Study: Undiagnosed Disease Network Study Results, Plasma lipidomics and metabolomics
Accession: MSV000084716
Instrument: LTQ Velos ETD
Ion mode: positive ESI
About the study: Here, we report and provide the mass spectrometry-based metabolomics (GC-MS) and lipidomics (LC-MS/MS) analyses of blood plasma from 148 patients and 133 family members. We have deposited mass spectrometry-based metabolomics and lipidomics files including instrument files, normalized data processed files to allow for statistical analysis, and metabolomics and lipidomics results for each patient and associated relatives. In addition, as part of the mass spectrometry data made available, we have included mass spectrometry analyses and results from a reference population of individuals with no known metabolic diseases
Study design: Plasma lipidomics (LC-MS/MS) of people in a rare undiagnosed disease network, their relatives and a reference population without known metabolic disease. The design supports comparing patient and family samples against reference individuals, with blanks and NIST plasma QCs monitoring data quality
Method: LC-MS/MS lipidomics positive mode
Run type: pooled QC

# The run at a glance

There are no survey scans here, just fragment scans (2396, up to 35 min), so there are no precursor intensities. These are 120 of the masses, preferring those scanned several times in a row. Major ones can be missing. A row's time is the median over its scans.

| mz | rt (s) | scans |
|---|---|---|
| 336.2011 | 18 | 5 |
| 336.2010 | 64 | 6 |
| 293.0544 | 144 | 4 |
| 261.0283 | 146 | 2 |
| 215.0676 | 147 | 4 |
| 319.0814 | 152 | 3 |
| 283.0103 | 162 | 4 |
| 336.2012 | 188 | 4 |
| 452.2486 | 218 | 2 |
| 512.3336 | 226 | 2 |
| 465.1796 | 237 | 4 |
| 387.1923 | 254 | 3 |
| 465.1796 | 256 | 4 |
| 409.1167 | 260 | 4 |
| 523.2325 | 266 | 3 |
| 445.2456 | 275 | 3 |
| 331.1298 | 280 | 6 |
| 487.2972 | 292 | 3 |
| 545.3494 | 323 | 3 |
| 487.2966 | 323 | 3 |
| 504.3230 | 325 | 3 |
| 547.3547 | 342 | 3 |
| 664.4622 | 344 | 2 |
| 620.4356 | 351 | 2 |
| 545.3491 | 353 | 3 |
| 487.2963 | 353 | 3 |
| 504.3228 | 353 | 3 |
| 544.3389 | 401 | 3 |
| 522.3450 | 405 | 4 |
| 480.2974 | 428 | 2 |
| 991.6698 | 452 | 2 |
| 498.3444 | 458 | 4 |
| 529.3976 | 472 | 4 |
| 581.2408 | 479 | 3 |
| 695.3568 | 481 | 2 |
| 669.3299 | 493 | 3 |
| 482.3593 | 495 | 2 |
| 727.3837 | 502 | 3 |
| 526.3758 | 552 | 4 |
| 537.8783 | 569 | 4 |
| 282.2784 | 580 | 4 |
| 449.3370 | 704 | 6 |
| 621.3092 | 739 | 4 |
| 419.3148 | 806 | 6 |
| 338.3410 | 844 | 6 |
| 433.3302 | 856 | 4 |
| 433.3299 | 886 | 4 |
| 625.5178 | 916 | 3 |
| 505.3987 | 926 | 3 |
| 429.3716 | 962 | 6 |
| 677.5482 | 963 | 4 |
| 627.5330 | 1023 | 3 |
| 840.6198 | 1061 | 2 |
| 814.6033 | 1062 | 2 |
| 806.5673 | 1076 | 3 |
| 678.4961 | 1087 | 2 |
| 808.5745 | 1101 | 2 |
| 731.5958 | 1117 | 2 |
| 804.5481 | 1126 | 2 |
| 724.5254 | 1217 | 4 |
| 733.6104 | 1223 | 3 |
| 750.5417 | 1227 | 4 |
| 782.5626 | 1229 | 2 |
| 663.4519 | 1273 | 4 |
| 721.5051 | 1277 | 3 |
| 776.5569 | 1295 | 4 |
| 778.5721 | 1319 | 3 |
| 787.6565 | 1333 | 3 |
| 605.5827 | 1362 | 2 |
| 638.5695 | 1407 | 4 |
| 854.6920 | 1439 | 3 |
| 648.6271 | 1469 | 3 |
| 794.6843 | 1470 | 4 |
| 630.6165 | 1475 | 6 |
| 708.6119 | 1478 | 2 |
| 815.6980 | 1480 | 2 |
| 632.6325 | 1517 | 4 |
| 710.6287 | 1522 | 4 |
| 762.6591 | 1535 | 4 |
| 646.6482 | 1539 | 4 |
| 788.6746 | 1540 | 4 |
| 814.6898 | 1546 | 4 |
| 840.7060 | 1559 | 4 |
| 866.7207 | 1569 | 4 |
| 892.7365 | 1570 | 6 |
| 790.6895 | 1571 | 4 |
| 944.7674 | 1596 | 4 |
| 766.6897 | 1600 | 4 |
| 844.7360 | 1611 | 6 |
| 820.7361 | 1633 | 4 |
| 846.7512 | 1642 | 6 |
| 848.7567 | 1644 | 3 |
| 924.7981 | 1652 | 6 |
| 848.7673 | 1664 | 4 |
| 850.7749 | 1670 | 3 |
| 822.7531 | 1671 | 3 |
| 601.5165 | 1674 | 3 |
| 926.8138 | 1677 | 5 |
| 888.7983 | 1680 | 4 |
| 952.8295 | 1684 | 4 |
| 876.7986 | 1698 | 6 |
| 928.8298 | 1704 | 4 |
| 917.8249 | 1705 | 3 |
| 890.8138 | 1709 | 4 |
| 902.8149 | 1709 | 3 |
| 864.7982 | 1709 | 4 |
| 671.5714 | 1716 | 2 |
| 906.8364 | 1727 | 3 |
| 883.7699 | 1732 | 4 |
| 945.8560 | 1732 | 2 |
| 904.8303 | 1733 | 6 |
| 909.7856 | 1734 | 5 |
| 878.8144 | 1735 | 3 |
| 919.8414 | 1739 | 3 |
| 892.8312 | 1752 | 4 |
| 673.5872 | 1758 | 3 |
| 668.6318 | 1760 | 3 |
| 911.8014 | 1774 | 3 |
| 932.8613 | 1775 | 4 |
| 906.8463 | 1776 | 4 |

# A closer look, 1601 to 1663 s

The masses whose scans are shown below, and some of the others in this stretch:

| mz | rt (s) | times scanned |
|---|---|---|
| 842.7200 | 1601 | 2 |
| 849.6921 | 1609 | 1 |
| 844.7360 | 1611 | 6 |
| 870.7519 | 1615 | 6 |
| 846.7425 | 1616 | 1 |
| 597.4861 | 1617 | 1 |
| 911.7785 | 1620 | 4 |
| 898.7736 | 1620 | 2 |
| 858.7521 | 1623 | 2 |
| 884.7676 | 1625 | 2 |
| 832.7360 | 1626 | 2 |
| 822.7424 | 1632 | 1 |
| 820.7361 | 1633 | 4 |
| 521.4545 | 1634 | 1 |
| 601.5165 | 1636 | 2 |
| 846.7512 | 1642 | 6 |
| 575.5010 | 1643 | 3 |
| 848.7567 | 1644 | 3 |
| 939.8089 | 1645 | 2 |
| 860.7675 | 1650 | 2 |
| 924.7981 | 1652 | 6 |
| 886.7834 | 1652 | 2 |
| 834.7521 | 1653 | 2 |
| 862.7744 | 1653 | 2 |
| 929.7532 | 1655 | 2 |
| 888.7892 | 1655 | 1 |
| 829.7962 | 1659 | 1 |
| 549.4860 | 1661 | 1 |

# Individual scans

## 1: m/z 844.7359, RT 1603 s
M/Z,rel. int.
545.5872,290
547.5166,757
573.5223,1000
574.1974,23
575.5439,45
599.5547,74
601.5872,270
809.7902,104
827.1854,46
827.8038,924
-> The ion is C53H98NO6+. A better scan would help confirm this.

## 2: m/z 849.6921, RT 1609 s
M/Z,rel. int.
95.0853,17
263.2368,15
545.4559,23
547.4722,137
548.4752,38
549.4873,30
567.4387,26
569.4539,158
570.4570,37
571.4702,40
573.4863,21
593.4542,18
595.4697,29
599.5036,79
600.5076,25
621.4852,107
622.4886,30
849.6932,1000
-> Best ion formula, uncertain: C53H94NaO6+.
Peak formulas, by exact mass: 849.6932: precursor; 621.4852: C39H66NaO4+; 599.5036: C39H67O4+; 593.4542: C37H62NaO4+; 549.4873: C35H65O4+; 547.4722: C35H63O4+; 545.4559: C35H61O4+; 263.2368: C18H31O+; 95.0853: C7H11+

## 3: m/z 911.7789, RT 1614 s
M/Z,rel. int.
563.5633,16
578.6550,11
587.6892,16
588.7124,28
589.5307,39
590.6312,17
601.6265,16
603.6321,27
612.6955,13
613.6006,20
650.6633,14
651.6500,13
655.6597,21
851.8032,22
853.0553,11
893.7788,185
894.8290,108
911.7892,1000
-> Best ion formula, uncertain: C57H103N2O6+. This ion alone may not settle the call.

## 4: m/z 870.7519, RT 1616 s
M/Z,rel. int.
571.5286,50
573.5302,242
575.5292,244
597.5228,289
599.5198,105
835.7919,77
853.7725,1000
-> The ion is C55H100NO6+. A better scan would help confirm this. Much of the strong signal is not assigned to this ion.

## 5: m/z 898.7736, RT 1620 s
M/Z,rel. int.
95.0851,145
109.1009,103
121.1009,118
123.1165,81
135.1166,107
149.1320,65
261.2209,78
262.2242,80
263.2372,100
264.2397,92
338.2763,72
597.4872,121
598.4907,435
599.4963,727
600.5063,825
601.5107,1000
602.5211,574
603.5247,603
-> The ion is C57H102NO6+. The selected precursor is its M+2 isotope peak.

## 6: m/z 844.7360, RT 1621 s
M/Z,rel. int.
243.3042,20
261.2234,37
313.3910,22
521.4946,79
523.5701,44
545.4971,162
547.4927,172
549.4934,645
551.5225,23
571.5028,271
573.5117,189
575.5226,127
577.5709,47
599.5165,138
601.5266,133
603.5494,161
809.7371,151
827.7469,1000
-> The ion is C53H98NO6+.

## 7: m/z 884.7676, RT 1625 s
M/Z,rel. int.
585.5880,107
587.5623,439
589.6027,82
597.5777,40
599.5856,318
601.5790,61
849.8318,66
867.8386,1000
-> Best ion formula, uncertain: C56H102NO6+. Much of the strong signal is not assigned to this ion.

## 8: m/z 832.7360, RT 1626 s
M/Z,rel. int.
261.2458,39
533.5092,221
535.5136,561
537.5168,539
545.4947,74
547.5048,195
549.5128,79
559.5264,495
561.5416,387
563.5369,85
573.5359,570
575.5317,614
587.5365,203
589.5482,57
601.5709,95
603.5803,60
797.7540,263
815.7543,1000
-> Best ion formula, uncertain: C52H98NO6+.

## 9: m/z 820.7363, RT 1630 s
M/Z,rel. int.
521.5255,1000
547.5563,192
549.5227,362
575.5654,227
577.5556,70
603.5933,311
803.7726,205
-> The ion is C51H98NO6+. A better scan would help confirm this.

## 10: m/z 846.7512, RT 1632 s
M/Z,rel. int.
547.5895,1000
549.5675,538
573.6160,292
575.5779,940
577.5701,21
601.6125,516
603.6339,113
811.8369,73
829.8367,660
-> The ion is C53H100NO6+. A better scan would help confirm this.

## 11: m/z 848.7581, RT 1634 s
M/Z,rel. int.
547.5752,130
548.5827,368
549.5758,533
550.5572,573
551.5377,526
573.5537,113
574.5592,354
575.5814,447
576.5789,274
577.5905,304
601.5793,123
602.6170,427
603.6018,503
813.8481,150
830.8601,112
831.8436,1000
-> Best ion formula, uncertain: C53H100NO6+. The selected precursor is its M+2 isotope peak.

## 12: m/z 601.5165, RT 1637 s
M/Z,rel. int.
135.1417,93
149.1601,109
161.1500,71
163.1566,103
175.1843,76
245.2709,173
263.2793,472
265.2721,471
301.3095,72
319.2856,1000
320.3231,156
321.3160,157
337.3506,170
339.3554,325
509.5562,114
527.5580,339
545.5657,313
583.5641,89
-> Best ion formula, uncertain: C39H69O4+. A better scan would help confirm this.

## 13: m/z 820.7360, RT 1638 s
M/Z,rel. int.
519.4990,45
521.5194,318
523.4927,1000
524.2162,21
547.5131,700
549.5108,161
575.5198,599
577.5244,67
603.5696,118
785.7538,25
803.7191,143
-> The ion is C51H98NO6+. A better scan would help confirm this.

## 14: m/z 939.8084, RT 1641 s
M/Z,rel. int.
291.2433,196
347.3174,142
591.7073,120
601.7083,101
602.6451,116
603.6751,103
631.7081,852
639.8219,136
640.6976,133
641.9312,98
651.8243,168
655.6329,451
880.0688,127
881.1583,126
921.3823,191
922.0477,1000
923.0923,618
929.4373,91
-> The ion is C59H107N2O6+. This ion alone may not settle the call.

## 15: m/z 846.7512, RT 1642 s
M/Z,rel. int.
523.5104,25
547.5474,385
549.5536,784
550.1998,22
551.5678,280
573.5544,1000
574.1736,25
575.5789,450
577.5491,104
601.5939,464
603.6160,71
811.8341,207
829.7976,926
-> The ion is C53H100NO6+. A better scan would help confirm this. Much of the strong signal is not assigned to this ion.

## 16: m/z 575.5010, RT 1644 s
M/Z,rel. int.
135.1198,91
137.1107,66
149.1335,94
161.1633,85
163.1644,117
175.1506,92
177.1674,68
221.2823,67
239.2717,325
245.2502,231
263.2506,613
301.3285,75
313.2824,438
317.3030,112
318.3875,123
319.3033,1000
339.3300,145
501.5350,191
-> Best ion formula, uncertain: C37H67O4+.

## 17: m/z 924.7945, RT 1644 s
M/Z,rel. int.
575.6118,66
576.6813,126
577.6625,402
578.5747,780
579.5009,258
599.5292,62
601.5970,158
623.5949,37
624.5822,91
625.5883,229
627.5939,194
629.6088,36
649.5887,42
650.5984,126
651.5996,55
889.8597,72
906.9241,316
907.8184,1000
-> Best ion formula, uncertain: C59H106NO6+. Likely class: Glycerolipids. A better scan would help confirm this.
Peak formulas, by exact mass: 650.5984: C45H78O2+•; 649.5887: C45H77O2+; 625.5883: C43H77O2+; 579.5009: C39H65NO2+•; 578.5747: C42H74+•; 577.6625: C41H85+; 575.6118: C40H79O+

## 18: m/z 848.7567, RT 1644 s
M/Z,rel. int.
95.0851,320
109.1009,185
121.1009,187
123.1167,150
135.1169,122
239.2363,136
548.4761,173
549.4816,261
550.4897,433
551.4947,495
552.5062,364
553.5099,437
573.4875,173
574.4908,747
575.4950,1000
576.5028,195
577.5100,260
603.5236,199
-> The ion is C53H100NO6+. The selected precursor is its M+2 isotope peak.

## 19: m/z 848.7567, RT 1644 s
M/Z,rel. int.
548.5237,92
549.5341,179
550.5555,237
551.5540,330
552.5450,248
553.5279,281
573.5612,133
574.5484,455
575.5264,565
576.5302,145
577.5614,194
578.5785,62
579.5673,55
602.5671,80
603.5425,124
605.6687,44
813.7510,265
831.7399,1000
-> Best ion formula, uncertain: C53H100NO6+. The selected precursor is its M+2 isotope peak.

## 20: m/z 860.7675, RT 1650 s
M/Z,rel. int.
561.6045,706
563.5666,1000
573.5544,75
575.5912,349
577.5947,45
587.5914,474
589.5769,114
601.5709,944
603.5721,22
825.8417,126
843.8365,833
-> The ion is C54H102NO6+. A better scan would help confirm this.

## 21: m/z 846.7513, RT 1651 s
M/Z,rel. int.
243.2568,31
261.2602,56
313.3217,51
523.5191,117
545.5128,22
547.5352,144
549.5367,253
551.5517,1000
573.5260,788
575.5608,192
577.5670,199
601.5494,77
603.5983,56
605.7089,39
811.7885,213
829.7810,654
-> Best ion formula, uncertain: C53H100NO6+. A better scan would help confirm this.

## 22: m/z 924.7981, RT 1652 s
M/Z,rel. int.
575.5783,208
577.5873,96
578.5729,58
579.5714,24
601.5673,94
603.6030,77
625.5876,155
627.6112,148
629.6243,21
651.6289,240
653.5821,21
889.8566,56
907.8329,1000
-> Best ion formula, uncertain: C59H106NO6+. Much of the strong signal is not assigned to this ion.

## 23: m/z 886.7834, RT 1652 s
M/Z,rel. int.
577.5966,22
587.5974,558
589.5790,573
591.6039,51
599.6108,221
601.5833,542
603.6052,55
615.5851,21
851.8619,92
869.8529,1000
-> The ion is C56H104NO6+. A better scan would help confirm this.

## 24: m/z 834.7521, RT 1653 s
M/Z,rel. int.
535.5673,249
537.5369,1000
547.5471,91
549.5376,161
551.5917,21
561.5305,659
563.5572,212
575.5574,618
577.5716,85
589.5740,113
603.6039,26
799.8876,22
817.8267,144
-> The ion is C52H100NO6+. A better scan would help confirm this.

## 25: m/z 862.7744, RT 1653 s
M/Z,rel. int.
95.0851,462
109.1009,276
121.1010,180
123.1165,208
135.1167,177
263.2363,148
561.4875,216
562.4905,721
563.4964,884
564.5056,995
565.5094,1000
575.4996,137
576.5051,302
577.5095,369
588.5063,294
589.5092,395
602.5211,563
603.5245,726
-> Best ion formula, uncertain: C54H102NO6+. The selected precursor is its M+2 isotope peak.

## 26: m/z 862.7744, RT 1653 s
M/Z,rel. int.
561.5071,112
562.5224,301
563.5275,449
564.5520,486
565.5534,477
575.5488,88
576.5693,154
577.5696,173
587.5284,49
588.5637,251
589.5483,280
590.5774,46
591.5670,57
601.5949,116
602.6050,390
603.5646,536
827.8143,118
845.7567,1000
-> The ion is C54H102NO6+. The selected precursor is its M+2 isotope peak.

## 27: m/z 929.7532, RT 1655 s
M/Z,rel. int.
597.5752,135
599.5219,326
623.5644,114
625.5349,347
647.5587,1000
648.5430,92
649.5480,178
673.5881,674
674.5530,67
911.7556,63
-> Likely formula C59H102O6 ([M+Na]+, ion C59H102NaO6+). A better scan would help confirm this.
Peak formulas, by exact mass: 625.5349: C36H74NaO6+; 599.5219: C36H71O6+

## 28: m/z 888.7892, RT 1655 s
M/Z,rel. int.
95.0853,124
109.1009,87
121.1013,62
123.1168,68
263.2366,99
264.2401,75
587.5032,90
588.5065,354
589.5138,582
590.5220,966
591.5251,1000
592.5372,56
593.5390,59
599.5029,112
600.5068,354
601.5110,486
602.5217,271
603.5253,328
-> The ion is C56H104NO6+. The selected precursor is its M+2 isotope peak.

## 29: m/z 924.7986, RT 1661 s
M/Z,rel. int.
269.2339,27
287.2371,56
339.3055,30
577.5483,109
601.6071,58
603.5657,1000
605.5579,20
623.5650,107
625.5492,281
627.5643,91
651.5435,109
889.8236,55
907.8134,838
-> Appears at about the same time as scan 27, and the two masses fit one molecule, C59H102O6, as [M+Na]+ there and [M+NH4]+ here. So this ion is probably C59H106NO6+.

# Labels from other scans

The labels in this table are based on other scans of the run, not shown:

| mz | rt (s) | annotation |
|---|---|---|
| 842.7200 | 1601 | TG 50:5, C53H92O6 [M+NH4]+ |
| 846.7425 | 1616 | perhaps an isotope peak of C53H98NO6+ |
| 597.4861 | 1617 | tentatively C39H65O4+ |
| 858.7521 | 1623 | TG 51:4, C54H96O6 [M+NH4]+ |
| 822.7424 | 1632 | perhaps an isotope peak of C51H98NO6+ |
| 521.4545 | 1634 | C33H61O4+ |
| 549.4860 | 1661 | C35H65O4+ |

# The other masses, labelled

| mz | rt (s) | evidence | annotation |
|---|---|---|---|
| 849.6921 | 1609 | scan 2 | tentatively C53H94NaO6+ |
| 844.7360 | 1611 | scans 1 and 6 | probably C53H98NO6+ |
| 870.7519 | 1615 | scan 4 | probably C55H100NO6+ (the spectrum may be mixed) |
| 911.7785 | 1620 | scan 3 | tentatively C57H103N2O6+ |
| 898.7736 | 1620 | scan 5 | perhaps an isotope peak of C57H102NO6+ |
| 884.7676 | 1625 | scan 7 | tentatively C56H102NO6+ (the spectrum may be mixed) |
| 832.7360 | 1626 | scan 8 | tentatively C52H98NO6+ |
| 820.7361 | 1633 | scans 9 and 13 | probably C51H98NO6+ |
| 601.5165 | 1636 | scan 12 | tentatively C39H69O4+ |
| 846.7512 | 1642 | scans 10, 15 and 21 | probably C53H100NO6+ |
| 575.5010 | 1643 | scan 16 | tentatively C37H67O4+ |
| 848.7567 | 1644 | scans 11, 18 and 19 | perhaps an isotope peak of C53H100NO6+ |
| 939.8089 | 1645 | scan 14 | probably C59H107N2O6+ |
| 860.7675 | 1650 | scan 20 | probably C54H102NO6+ |
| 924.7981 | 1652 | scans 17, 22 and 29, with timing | probably [M+NH4]+ of the molecule that gives 929.7532 (C59H102O6) |
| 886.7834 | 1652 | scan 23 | probably C56H104NO6+ |
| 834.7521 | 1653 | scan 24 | probably C52H100NO6+ |
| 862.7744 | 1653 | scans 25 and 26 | perhaps an isotope peak of C54H102NO6+ |
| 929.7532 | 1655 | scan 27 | probably C59H102O6 [M+Na]+ |
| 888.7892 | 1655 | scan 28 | perhaps an isotope peak of C56H104NO6+ |
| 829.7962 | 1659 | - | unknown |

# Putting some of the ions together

- At 1655 s, 2 masses probably come from one molecule, C59H102O6: 929.7532 [M+Na]+ and 924.7981 [M+NH4]+.